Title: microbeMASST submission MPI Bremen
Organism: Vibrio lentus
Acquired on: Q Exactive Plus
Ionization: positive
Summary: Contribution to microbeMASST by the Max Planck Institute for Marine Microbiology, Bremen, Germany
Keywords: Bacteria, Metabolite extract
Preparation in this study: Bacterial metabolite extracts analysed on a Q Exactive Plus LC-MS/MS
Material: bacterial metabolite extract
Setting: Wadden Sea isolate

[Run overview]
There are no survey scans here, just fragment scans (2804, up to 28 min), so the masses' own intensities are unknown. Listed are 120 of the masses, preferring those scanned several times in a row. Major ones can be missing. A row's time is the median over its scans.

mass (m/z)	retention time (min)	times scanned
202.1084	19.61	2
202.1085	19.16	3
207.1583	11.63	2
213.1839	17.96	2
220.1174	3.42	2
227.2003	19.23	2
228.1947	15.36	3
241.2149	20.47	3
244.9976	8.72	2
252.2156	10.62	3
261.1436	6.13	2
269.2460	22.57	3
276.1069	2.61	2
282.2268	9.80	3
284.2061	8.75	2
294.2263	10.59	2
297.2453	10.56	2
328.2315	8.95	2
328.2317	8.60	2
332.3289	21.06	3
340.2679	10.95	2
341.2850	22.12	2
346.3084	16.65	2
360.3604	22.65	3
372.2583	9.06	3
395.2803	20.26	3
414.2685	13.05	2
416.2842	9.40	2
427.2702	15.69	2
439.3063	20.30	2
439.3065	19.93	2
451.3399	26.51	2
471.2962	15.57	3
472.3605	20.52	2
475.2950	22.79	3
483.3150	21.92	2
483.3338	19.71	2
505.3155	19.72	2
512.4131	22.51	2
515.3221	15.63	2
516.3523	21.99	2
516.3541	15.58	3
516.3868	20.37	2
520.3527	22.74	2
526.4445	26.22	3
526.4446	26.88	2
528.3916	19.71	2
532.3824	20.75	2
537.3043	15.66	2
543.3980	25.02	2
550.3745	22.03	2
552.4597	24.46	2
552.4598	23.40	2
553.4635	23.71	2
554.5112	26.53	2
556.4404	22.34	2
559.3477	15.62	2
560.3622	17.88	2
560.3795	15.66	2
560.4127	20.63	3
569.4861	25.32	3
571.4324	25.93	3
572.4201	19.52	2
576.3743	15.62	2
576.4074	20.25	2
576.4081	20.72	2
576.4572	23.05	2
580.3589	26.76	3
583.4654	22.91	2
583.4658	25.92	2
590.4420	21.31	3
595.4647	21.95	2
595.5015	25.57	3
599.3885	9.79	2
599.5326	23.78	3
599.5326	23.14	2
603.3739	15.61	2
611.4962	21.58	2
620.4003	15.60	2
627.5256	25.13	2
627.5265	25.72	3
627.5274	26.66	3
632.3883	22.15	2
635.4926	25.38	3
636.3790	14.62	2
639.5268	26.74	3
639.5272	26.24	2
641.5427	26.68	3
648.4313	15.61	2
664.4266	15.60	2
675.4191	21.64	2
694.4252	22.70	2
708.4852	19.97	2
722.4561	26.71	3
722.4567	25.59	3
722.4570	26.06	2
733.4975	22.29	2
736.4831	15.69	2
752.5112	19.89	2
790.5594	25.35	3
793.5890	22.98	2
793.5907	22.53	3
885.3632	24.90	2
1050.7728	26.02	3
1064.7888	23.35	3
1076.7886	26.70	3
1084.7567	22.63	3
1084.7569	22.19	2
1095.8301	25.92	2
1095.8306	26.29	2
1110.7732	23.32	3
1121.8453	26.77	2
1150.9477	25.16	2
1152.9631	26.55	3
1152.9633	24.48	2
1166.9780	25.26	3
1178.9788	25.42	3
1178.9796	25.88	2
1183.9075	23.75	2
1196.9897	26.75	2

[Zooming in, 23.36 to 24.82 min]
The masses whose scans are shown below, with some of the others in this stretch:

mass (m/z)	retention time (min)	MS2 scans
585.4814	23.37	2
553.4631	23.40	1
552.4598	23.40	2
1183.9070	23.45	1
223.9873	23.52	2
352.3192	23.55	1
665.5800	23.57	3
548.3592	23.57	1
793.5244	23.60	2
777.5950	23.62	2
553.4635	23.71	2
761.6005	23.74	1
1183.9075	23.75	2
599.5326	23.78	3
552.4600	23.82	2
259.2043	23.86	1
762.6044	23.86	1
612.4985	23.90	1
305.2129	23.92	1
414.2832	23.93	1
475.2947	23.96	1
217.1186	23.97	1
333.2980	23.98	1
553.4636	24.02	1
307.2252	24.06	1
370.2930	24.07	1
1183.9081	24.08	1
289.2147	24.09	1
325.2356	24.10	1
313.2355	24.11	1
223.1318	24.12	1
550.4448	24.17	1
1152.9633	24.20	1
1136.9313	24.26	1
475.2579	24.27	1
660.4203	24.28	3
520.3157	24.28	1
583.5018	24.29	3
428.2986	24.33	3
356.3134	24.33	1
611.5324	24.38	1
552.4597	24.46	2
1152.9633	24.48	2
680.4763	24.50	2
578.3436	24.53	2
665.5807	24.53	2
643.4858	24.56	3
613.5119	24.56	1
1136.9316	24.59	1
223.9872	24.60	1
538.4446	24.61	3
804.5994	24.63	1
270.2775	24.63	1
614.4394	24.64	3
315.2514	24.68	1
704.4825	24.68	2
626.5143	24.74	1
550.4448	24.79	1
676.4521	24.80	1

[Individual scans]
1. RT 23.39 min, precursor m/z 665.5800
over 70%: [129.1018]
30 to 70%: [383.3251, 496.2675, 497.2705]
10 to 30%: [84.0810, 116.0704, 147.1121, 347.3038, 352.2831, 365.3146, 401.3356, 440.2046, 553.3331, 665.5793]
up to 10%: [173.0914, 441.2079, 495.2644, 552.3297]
Ion C40H77N2O5+, likely [M+H]+ of C40H76N2O5; structure open. This scan alone may not settle the call. Estimated probability 0.86.
Candidates for C40H76N2O5 [M+H]+, with the chance of each: CCCCCCCCC=CCCCCCCCC(=O)OC(CCCCCCCC)CCCCCCCC(=O)NC(CCCN)C(=O)O, p=0.06; CCCCCCCCCCCCCC(CC(=O)NC(CCCN)C(=O)O)OC(=O)CCCCCCCCCC1CC1CCCCCC, p=0.05; CCCCCCCCC=CCCCCCCCC(=O)OC(CCCCCCCCCCCCCC)CC(=O)NC(CCCN)C(=O)O (in silico), p=0.04; something else, p=0.85
Fragment ions: 84.0810 = C5H10N+; 116.0704 = C5H10NO2+; 129.1018 = C6H13N2O+; 147.1121 = C6H15N2O2+; 173.0914 = C7H13N2O3+; 352.2831 = C21H38NO3+; 365.3146 = C22H41N2O2+; 383.3251 = C22H43N2O3+; 401.3356 = C22H45N2O4+; 665.5793 = C40H77N2O5+ precursor

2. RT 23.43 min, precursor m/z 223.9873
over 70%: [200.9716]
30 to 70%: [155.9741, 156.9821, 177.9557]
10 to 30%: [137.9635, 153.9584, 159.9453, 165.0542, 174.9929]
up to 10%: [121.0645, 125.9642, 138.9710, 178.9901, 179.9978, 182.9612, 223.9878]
Likely inorganic or metal-containing ion. Estimated probability 0.80.

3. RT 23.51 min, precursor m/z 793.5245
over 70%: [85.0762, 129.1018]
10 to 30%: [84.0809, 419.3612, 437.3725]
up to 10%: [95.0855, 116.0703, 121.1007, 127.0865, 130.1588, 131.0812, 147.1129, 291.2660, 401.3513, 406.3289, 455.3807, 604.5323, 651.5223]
By mass alone: 147.1129 C6H15N2O2+, 131.0812 C5H11N2O2+, 130.1588 C8H20N+, 129.1018 C6H13N2O+, 127.0865 C6H11N2O+, 116.0703 C5H10NO2+, 85.0762 C4H9N2+, 84.0809 C5H10N+. Commonly read as 84.0809 (lysine or pipecolate immonium), though other structures fit.

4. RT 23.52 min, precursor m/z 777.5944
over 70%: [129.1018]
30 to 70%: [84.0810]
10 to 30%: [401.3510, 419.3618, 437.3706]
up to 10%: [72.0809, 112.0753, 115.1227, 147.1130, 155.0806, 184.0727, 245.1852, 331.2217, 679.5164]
Ion formula probably C43H82N2NaO8+. This ion alone may not settle the call. Estimated probability 0.57.
Fragment ions: 84.0810 = C5H10N+; 115.1227 = C6H15N2+; 129.1018 = C6H13N2O+; 155.0806 = C7H11N2O2+; 437.3706 = C24H50N2NaO3+

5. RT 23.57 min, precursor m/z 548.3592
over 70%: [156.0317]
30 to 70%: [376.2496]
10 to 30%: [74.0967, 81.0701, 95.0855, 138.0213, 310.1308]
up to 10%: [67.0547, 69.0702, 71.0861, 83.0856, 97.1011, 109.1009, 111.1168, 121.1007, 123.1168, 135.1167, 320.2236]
By mass alone: 123.1168 C9H15+, 121.1007 C9H13+, 109.1009 C8H13+, 97.1011 C7H13+, 95.0855 C7H11+, 83.0856 C6H11+, 81.0701 C6H9+, 74.0967 C4H12N+, 69.0702 C5H9+, 67.0547 C5H7+. Candidate ion formulas, none certain: C28H54NO7S+, score 0.43.

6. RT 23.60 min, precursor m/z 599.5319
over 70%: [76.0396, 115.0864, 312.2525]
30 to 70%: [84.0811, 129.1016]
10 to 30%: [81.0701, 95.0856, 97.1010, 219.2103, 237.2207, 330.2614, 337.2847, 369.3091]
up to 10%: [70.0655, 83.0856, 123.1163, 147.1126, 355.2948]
Ion C35H71N2O5+, likely [M+NH4]+ of C35H67NO5; structure open. Estimated probability 0.96.
Candidates for C35H67NO5 [M+NH4]+, with the chance of each: 2-(8-heptadecanoyloxyhexadecanoylamino)acetic acid, CCCCCCCCCCCCCCCCC(=O)OC(CCCCCCCC)CCCCCCC(=O)NCC(=O)O, p=0.14; CCCCCCCCCCCCCCCCC(=O)OC(CCCCCCCCCCCCC)CC(=O)NCC(=O)O (in silico), p=0.06; CCCCCCCCCCCCCCC(CC(=O)NCC(=O)O)OC(=O)CCCCCCCCCCCCC(C)C, p=0.04; something else, p=0.76
Fragment ions: 70.0655 = C4H8N+; 76.0396 = C2H6NO2+; 81.0701 = C6H9+; 83.0856 = C6H11+; 84.0811 = C5H10N+; 95.0856 = C7H11+; 97.1010 = C7H13+; 115.0864 = C5H11N2O+; 123.1163 = C9H15+; 129.1016 = C6H13N2O+; 147.1126 = C6H15N2O2+; 219.2103 = C16H27+; 237.2207 = C16H29O+; 312.2525 = C18H34NO3+; 355.2948 = C20H39N2O3+

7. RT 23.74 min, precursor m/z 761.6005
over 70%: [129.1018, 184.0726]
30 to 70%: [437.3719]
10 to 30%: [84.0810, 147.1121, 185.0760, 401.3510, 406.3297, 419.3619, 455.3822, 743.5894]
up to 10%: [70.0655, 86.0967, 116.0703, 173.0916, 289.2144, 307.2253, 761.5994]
By mass alone: 147.1121 C6H15N2O2+, 129.1018 C6H13N2O+, 116.0703 C5H10NO2+, 84.0810 C5H10N+. Commonly read as 84.0810 (lysine or pipecolate immonium), though other structures fit.

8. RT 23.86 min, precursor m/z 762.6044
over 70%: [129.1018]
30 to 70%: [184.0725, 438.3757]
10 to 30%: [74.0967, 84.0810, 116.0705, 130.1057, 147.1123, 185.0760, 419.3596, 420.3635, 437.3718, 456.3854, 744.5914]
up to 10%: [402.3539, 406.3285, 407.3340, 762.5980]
By mass alone: 147.1123 C6H15N2O2+, 129.1018 C6H13N2O+, 116.0705 C5H10NO2+, 84.0810 C5H10N+, 74.0967 C4H12N+. Commonly read as 84.0810 (lysine or pipecolate immonium), though other structures fit.

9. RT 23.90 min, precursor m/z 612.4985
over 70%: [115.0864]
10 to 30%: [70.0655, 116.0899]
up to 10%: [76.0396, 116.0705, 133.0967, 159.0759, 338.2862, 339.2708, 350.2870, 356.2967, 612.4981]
By mass alone: 116.0705 C5H10NO2+, 115.0864 C5H11N2O+, 70.0655 C4H8N+. Commonly read as 70.0655 (proline immonium), though other structures fit.

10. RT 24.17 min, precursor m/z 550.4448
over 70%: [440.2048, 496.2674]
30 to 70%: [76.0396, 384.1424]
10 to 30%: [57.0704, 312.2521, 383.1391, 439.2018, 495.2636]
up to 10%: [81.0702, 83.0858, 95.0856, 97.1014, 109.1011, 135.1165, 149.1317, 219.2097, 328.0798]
By mass alone: 149.1317 C11H17+, 135.1165 C10H15+, 109.1011 C8H13+, 97.1014 C7H13+, 95.0856 C7H11+, 83.0858 C6H11+, 81.0702 C6H9+, 76.0396 C2H6NO2+, 57.0704 C4H9+.

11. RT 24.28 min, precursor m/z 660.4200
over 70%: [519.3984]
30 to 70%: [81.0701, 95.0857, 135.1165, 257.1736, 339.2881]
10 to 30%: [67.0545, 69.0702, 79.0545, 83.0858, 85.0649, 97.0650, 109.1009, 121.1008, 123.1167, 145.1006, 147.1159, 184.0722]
Ion formula probably C36H63KNO7+. This ion alone may not settle the call. Estimated probability 0.87.
Fragment ions: 67.0545 = C5H7+; 69.0702 = C5H9+; 79.0545 = C6H7+; 81.0701 = C6H9+; 83.0858 = C6H11+; 85.0649 = C5H9O+; 95.0857 = C7H11+; 97.0650 = C6H9O+; 109.1009 = C8H13+; 121.1008 = C9H13+; 123.1167 = C9H15+; 135.1165 = C10H15+; 145.1006 = C11H13+; 147.1159 = C11H15+; 257.1736 = C14H25O4+; 339.2881 = C21H39O3+

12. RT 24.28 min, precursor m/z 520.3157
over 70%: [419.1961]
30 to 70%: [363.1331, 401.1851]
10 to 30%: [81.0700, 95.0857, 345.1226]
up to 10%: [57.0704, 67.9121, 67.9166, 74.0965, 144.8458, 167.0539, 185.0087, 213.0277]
By mass alone: 95.0857 C7H11+, 81.0700 C6H9+, 74.0965 C4H12N+, 57.0704 C4H9+.

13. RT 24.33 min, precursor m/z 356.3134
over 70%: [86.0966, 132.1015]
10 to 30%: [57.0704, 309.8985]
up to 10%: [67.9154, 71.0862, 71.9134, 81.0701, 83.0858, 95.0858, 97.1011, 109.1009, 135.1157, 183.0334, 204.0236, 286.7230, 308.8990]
[M+H]+ of C21H41NO3; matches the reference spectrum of CCCCCCCCCCCCCCC(=O)NC(CC(C)C)C(=O)O. Chain, branch and double-bond positions are not determined.
Fragment ions: 57.0704 = C4H9+; 71.0862 = C5H11+; 81.0701 = C6H9+; 83.0858 = C6H11+; 86.0966 = C5H12N+; 95.0858 = C7H11+; 97.1011 = C7H13+; 109.1009 = C8H13+; 132.1015 = C6H14NO2+; 135.1157 = C10H15+

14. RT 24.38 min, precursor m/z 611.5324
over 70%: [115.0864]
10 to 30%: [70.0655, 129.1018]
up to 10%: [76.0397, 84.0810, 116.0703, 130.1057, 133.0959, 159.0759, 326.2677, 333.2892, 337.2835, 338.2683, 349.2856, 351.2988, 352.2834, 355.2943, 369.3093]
Ion C36H71N2O5+, likely [M+H]+ of C36H70N2O5; structure open. Estimated probability 0.95. Class: Carboxylic acids and derivatives.
Candidates for C36H70N2O5 [M+H]+, with the chance of each: CCCCCCCCCCCCCCCC(=O)OC(CCCCCCC)CCCCCCC(=O)NC(CCCN)C(=O)O, p=0.09; CCCCCCCCCCCCCCCC(=O)OC(CCCCCCCCCCCC)CC(=O)NC(CCCN)C(=O)O (in silico), p=0.06; something else, p=0.85
Fragment ions: 70.0655 = C4H8N+; 76.0397 = C2H6NO2+; 115.0864 = C5H11N2O+; 116.0703 = C5H10NO2+; 129.1018 = C6H13N2O+; 326.2677 = C19H36NO3+; 337.2835 = C20H37N2O2+; 351.2988 = C21H39N2O2+; 355.2943 = C20H39N2O3+; 369.3093 = C21H41N2O3+

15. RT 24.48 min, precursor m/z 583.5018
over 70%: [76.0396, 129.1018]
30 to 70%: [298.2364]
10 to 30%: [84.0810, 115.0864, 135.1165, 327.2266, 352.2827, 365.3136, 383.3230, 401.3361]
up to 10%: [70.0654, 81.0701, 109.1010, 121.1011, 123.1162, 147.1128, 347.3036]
Tentatively 5-amino-2-(9-dodecanoyloxyheptadecanoylamino)pentanoic acid, CCCCCCCCCCCC(=O)OC(CCCCCCCC)CCCCCCCC(=O)NC(CCCN)C(=O)O or a related isomer (C34H66N2O5, [M+H]+). Estimated probability 0.51. Class: Carboxylic acids and derivatives.
Fragment ions: 70.0654 = C4H8N+; 76.0396 = C2H6NO2+; 81.0701 = C6H9+; 84.0810 = C5H10N+; 109.1010 = C8H13+; 115.0864 = C5H11N2O+; 121.1011 = C9H13+; 123.1162 = C9H15+; 129.1018 = C6H13N2O+; 135.1165 = C10H15+; 147.1128 = C6H15N2O2+; 298.2364 = C17H32NO3+; 327.2266 = C17H31N2O4+; 401.3361 = C22H45N2O4+

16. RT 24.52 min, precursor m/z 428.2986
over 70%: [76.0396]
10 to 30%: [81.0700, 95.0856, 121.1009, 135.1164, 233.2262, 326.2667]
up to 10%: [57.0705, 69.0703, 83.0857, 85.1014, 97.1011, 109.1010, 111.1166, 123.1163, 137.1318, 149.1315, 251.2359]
Ion C23H42NO6+, likely [M+H]+ of C23H41NO6; structure open. Estimated probability 0.97. Class: Carboxylic acids and derivatives.
Fragment ions: 57.0705 = C4H9+; 69.0703 = C5H9+; 76.0396 = C2H6NO2+; 81.0700 = C6H9+; 83.0857 = C6H11+; 95.0856 = C7H11+; 97.1011 = C7H13+; 109.1010 = C8H13+; 111.1166 = C8H15+; 121.1009 = C9H13+; 135.1164 = C10H15+; 233.2262 = C17H29+; 251.2359 = C17H31O+

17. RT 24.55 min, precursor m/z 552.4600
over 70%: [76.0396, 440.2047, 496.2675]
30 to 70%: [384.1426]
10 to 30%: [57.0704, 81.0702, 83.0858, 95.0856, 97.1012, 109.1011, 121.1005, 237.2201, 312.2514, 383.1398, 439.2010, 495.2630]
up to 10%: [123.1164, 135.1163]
Ion C33H62NO5+, likely [M+H]+ of C33H61NO5; structure open. Some main peaks are unassigned, so the spectrum may be mixed.

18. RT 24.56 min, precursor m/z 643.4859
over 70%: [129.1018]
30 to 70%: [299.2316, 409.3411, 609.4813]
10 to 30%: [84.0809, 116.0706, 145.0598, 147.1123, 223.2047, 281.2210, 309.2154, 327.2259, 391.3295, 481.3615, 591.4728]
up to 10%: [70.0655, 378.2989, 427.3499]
Ion formula probably C35H67N2O8+. Estimated probability 0.81. Class: Carboxylic acids and derivatives.
Fragment ions: 70.0655 = C4H8N+; 84.0809 = C5H10N+; 116.0706 = C5H10NO2+; 129.1018 = C6H13N2O+; 145.0598 = C5H9N2O3+; 147.1123 = C6H15N2O2+; 223.2047 = C15H27O+; 281.2210 = C16H29N2O2+; 299.2316 = C16H31N2O3+; 378.2989 = C23H40NO3+; 409.3411 = C24H45N2O3+; 481.3615 = C27H49N2O5+

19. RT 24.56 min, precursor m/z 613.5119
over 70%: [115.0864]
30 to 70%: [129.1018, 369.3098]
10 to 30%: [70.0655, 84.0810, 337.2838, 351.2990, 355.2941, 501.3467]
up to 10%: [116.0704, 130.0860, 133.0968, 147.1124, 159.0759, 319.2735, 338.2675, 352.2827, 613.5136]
Ion C35H69N2O6+, likely [M+H]+ of C35H68N2O6; structure open. Estimated probability 0.88. Class: Carboxylic acids and derivatives.
Fragment ions: 70.0655 = C4H8N+; 84.0810 = C5H10N+; 115.0864 = C5H11N2O+; 116.0704 = C5H10NO2+; 129.1018 = C6H13N2O+; 130.0860 = C6H12NO2+; 133.0968 = C5H13N2O2+; 147.1124 = C6H15N2O2+; 159.0759 = C6H11N2O3+; 319.2735 = C20H35N2O+; 337.2838 = C20H37N2O2+; 338.2675 = C20H36NO3+; 351.2990 = C21H39N2O2+; 352.2827 = C21H38NO3+; 355.2941 = C20H39N2O3+; 369.3098 = C21H41N2O3+; 613.5136 = C35H69N2O6+ precursor

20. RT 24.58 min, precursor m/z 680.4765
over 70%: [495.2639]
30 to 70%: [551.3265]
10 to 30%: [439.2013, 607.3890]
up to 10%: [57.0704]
Tentatively Tris(2,4-di-tert-butylphenyl)phosphate, CC(C)(C)c1ccc(OP(=O)(Oc2ccc(C(C)(C)C)cc2C(C)(C)C)Oc2ccc(C(C)(C)C)cc2C(C)(C)C)c(C(C)(C)C)c1 (C42H63O4P, [M+NH4]+). Estimated probability 0.64. Class: Organic phosphoric acids and derivatives.
Candidates for C42H63O4P [M+NH4]+, with the chance of each: Tris(2,4-di-tert-butylphenyl)phosphate, CC(C)(C)c1ccc(OP(=O)(Oc2ccc(C(C)(C)C)cc2C(C)(C)C)Oc2ccc(C(C)(C)C)cc2C(C)(C)C)c(C(C)(C)C)c1, p=0.64; something else, p=0.36
Fragment ions: 439.2013 = C26H32O4P+; 495.2639 = C30H40O4P+; 551.3265 = C34H48O4P+; 607.3890 = C38H56O4P+

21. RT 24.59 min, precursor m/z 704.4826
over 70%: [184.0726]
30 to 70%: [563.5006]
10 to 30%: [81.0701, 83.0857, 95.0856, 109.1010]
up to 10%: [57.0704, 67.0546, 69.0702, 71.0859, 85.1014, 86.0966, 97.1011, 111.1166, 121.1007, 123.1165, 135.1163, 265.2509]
A weak lead: PS 31:0, C37H72NO10P, [M+H-H2O]+. Estimated probability 0.69.
Fragment ions: 57.0704 = C4H9+; 67.0546 = C5H7+; 69.0702 = C5H9+; 71.0859 = C5H11+; 81.0701 = C6H9+; 83.0857 = C6H11+; 85.1014 = C6H13+; 86.0966 = C5H12N+; 95.0856 = C7H11+; 97.1011 = C7H13+; 109.1010 = C8H13+; 111.1166 = C8H15+; 121.1007 = C9H13+; 123.1165 = C9H15+; 135.1163 = C10H15+; 184.0726 = C5H15NO4P+; 563.5006 = C36H67O4+

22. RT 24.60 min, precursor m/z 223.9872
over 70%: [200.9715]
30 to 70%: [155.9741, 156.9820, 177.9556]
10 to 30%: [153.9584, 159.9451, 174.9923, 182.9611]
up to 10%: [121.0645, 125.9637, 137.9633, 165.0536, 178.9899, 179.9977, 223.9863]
Likely inorganic or metal-containing ion. Estimated probability 0.80.

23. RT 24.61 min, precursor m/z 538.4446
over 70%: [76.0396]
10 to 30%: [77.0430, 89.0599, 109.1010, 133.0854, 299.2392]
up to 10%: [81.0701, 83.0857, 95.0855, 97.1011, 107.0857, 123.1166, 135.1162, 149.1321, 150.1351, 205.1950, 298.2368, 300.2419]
Tentatively 2-[8-[(Z)-hexadec-9-enoyl]oxytetradecanoylamino]acetic acid, CCCCCCC=CCCCCCCCC(=O)OC(CCCCCC)CCCCCCC(=O)NCC(=O)O or a related isomer (C32H59NO5, [M+H]+). Estimated probability 0.50. Class: Carboxylic acids and derivatives.
Fragment ions: 76.0396 = C2H6NO2+; 81.0701 = C6H9+; 83.0857 = C6H11+; 95.0855 = C7H11+; 97.1011 = C7H13+; 107.0857 = C8H11+; 109.1010 = C8H13+; 135.1162 = C10H15+; 149.1321 = C11H17+; 205.1950 = C15H25+; 298.2368 = C17H32NO3+

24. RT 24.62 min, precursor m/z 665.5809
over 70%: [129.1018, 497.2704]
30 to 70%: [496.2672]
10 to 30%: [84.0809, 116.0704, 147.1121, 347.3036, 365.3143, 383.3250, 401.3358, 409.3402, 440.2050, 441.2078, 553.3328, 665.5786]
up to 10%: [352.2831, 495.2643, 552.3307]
Ion formula probably C40H77N2O5+. This scan alone may not settle the call.

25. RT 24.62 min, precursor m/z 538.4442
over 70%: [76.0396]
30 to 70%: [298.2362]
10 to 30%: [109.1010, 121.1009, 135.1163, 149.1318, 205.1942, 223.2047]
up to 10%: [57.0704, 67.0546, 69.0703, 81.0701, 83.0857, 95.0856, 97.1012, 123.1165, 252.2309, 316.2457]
Ion formula C32H60NO5+; adduct and structure open. Estimated probability 1.00. Class: Carboxylic acids and derivatives.
Fragment ions: 69.0703 = C5H9+; 76.0396 = C2H6NO2+; 81.0701 = C6H9+; 83.0857 = C6H11+; 95.0856 = C7H11+; 97.1012 = C7H13+; 109.1010 = C8H13+; 121.1009 = C9H13+; 123.1165 = C9H15+; 135.1163 = C10H15+; 149.1318 = C11H17+; 205.1942 = C15H25+; 223.2047 = C15H27O+; 252.2309 = C16H30NO+; 298.2362 = C17H32NO3+

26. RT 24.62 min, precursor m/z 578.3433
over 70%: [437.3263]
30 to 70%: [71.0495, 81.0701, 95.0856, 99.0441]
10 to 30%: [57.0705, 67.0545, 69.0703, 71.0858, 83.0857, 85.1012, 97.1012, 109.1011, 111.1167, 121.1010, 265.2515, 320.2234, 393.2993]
Ion formula C28H53NO9P+; adduct and structure open. Estimated probability 0.98. Class: Glycerophospholipids.
Fragment ions: 57.0705 = C4H9+; 67.0545 = C5H7+; 69.0703 = C5H9+; 71.0495 = C4H7O+; 71.0858 = C5H11+; 81.0701 = C6H9+; 83.0857 = C6H11+; 85.1012 = C6H13+; 95.0856 = C7H11+; 97.1012 = C7H13+; 99.0441 = C5H7O2+; 109.1011 = C8H13+; 111.1167 = C8H15+; 121.1010 = C9H13+; 265.2515 = C18H33O+; 393.2993 = C24H41O4+; 437.3263 = C26H45O5+

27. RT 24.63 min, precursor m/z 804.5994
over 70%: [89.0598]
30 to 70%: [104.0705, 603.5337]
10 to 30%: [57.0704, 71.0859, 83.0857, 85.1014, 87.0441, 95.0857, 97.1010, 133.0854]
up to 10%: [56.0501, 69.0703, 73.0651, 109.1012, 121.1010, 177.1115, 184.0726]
Ion formula probably C40H86NO14+. Estimated probability 0.85.
Fragment ions: 57.0704 = C4H9+; 69.0703 = C5H9+; 71.0859 = C5H11+; 73.0651 = C4H9O+; 83.0857 = C6H11+; 85.1014 = C6H13+; 87.0441 = C4H7O2+; 89.0598 = C4H9O2+; 95.0857 = C7H11+; 97.1010 = C7H13+; 109.1012 = C8H13+; 121.1010 = C9H13+; 133.0854 = C6H13O3+; 177.1115 = C8H17O4+

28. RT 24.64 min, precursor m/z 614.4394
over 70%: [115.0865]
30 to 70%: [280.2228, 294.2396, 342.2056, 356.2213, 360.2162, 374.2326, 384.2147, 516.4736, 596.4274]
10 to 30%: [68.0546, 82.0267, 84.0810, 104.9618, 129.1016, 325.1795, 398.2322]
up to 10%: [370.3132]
Ion C32H65NNaO6S+, likely [M+Na]+ of C32H65NO6S; structure open. This ion alone may not settle the call. Estimated probability 0.88.
Fragment ions: 82.0267 = C2H5NNaO+; 84.0810 = C5H10N+; 104.9618 = H2NaO3S+; 294.2396 = C16H33NNaO2+; 342.2056 = C16H33NNaO3S+; 356.2213 = C17H35NNaO3S+; 360.2162 = C16H35NNaO4S+; 370.3132 = C22H44NOS+; 374.2326 = C17H37NNaO4S+; 398.2322 = C19H37NNaO4S+; 516.4736 = C32H63NNaO2+

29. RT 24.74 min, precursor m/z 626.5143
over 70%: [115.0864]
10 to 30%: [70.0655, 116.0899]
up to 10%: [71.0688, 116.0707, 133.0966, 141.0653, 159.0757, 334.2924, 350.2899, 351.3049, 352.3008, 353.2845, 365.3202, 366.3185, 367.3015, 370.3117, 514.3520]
Ion C36H69N2O6+, likely [M+H]+ of C36H68N2O6; structure open. Estimated probability 0.87. Class: Carboxylic acids and derivatives. What was isolated is the M+1 isotope of that ion.

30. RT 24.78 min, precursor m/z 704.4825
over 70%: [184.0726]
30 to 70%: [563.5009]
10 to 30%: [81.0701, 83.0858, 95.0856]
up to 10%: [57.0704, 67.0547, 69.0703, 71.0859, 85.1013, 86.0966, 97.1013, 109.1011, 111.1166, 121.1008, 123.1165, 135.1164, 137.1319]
A weak lead: PS 31:0, C37H72NO10P, [M+H-H2O]+. Estimated probability 0.69.
Fragment ions: 57.0704 = C4H9+; 67.0547 = C5H7+; 69.0703 = C5H9+; 71.0859 = C5H11+; 81.0701 = C6H9+; 83.0858 = C6H11+; 85.1013 = C6H13+; 86.0966 = C5H12N+; 95.0856 = C7H11+; 97.1013 = C7H13+; 109.1011 = C8H13+; 111.1166 = C8H15+; 121.1008 = C9H13+; 123.1165 = C9H15+; 135.1164 = C10H15+; 184.0726 = C5H15NO4P+; 563.5009 = C36H67O4+

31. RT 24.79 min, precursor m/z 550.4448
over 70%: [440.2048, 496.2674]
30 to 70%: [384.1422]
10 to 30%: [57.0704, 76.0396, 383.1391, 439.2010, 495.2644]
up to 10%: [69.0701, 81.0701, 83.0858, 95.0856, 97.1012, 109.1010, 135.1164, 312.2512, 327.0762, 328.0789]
By mass alone: 76.0396 C2H6NO2+, 57.0704 C4H9+.

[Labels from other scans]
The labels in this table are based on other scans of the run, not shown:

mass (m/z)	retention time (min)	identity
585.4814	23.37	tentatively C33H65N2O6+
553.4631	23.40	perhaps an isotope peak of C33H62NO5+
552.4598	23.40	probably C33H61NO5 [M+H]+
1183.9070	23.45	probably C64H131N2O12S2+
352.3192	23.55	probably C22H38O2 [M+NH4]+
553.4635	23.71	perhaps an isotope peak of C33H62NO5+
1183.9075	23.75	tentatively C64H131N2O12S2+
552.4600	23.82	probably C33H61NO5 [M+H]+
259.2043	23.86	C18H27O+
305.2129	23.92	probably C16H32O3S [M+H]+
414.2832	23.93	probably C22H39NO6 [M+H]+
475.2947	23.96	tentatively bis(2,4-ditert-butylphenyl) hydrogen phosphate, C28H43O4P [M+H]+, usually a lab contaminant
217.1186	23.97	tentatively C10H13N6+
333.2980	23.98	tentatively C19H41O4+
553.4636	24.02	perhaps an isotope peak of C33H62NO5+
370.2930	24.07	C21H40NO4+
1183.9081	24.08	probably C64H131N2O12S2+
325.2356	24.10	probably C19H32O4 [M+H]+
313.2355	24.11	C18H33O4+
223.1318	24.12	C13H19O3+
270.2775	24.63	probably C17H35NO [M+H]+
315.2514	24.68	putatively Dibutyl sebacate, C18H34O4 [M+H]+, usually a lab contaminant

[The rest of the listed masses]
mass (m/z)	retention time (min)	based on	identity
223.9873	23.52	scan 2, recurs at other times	probably an inorganic or metal-containing ion (perhaps background, or a peak's tail)
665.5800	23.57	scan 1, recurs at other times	probably C40H76N2O5 [M+H]+ (perhaps background, or a peak's tail)
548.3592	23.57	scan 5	unlabelled
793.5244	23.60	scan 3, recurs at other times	unlabelled (perhaps background, or a peak's tail)
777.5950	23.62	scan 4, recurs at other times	tentatively C43H82N2NaO8+ (perhaps background, or a peak's tail)
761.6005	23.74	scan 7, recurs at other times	unlabelled (perhaps background, or a peak's tail)
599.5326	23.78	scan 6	probably C35H67NO5 [M+NH4]+
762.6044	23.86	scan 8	unlabelled
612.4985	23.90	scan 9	unlabelled
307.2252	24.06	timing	probably [M+H-H2O]+ of the molecule that gives 325.2356 (C19H32O4)
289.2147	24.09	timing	probably [M+H-2H2O]+ of the molecule that gives 325.2356 (C19H32O4)
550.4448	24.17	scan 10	unlabelled
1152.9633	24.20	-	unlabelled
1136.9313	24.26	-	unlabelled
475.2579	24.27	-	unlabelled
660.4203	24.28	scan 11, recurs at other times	tentatively C36H63KNO7+ (perhaps background, or a peak's tail)
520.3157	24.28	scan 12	unlabelled
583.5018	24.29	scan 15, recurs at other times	tentatively 5-amino-2-(9-dodecanoyloxyheptadecanoylamino)pentanoic acid or an isomer, C34H66N2O5 [M+H]+ (perhaps background, or a peak's tail)
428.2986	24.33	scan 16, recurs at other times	probably C23H41NO6 [M+H]+ (perhaps background, or a peak's tail)
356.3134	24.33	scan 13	putatively CCCCCCCCCCCCCCC(=O)NC(CC(C)C)C(=O)O or an isomer, C21H41NO3 [M+H]+
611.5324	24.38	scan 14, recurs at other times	probably C36H70N2O5 [M+H]+ (perhaps background, or a peak's tail)
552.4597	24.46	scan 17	probably C33H61NO5 [M+H]+ (the spectrum may be mixed)
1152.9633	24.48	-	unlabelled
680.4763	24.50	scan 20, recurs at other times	tentatively Tris(2,4-di-tert-butylphenyl)phosphate, C42H63O4P [M+NH4]+, usually a lab contaminant (perhaps background, or a peak's tail)
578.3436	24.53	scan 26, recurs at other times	C28H53NO9P+ (perhaps background, or a peak's tail)
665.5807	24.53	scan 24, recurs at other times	tentatively C40H77N2O5+ (perhaps background, or a peak's tail)
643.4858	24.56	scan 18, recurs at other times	tentatively C35H67N2O8+ (perhaps background, or a peak's tail)
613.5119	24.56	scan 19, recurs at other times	probably C35H68N2O6 [M+H]+ (perhaps background, or a peak's tail)
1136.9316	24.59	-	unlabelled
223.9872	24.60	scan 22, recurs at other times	probably an inorganic or metal-containing ion (perhaps background, or a peak's tail)
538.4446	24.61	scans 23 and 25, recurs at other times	tentatively 2-[8-[(Z)-hexadec-9-enoyl]oxytetradecanoylamino]acetic acid or an isomer, C32H59NO5 [M+H]+ (perhaps background, or a peak's tail)
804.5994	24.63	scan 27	tentatively C40H86NO14+
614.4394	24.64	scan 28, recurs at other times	probably C32H65NO6S [M+Na]+ (perhaps background, or a peak's tail)
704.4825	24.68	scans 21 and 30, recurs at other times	tentatively PS 31:0, C37H72NO10P [M+H-H2O]+ (perhaps background, or a peak's tail)
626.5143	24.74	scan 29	perhaps an isotope peak of C36H69N2O6+
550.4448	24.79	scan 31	unlabelled
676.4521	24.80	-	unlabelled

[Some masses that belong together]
- At 24.10 min, 3 masses probably come from one molecule, C19H32O4: 325.2356 [M+H]+, 307.2252 [M+H-H2O]+ and 289.2147 [M+H-2H2O]+.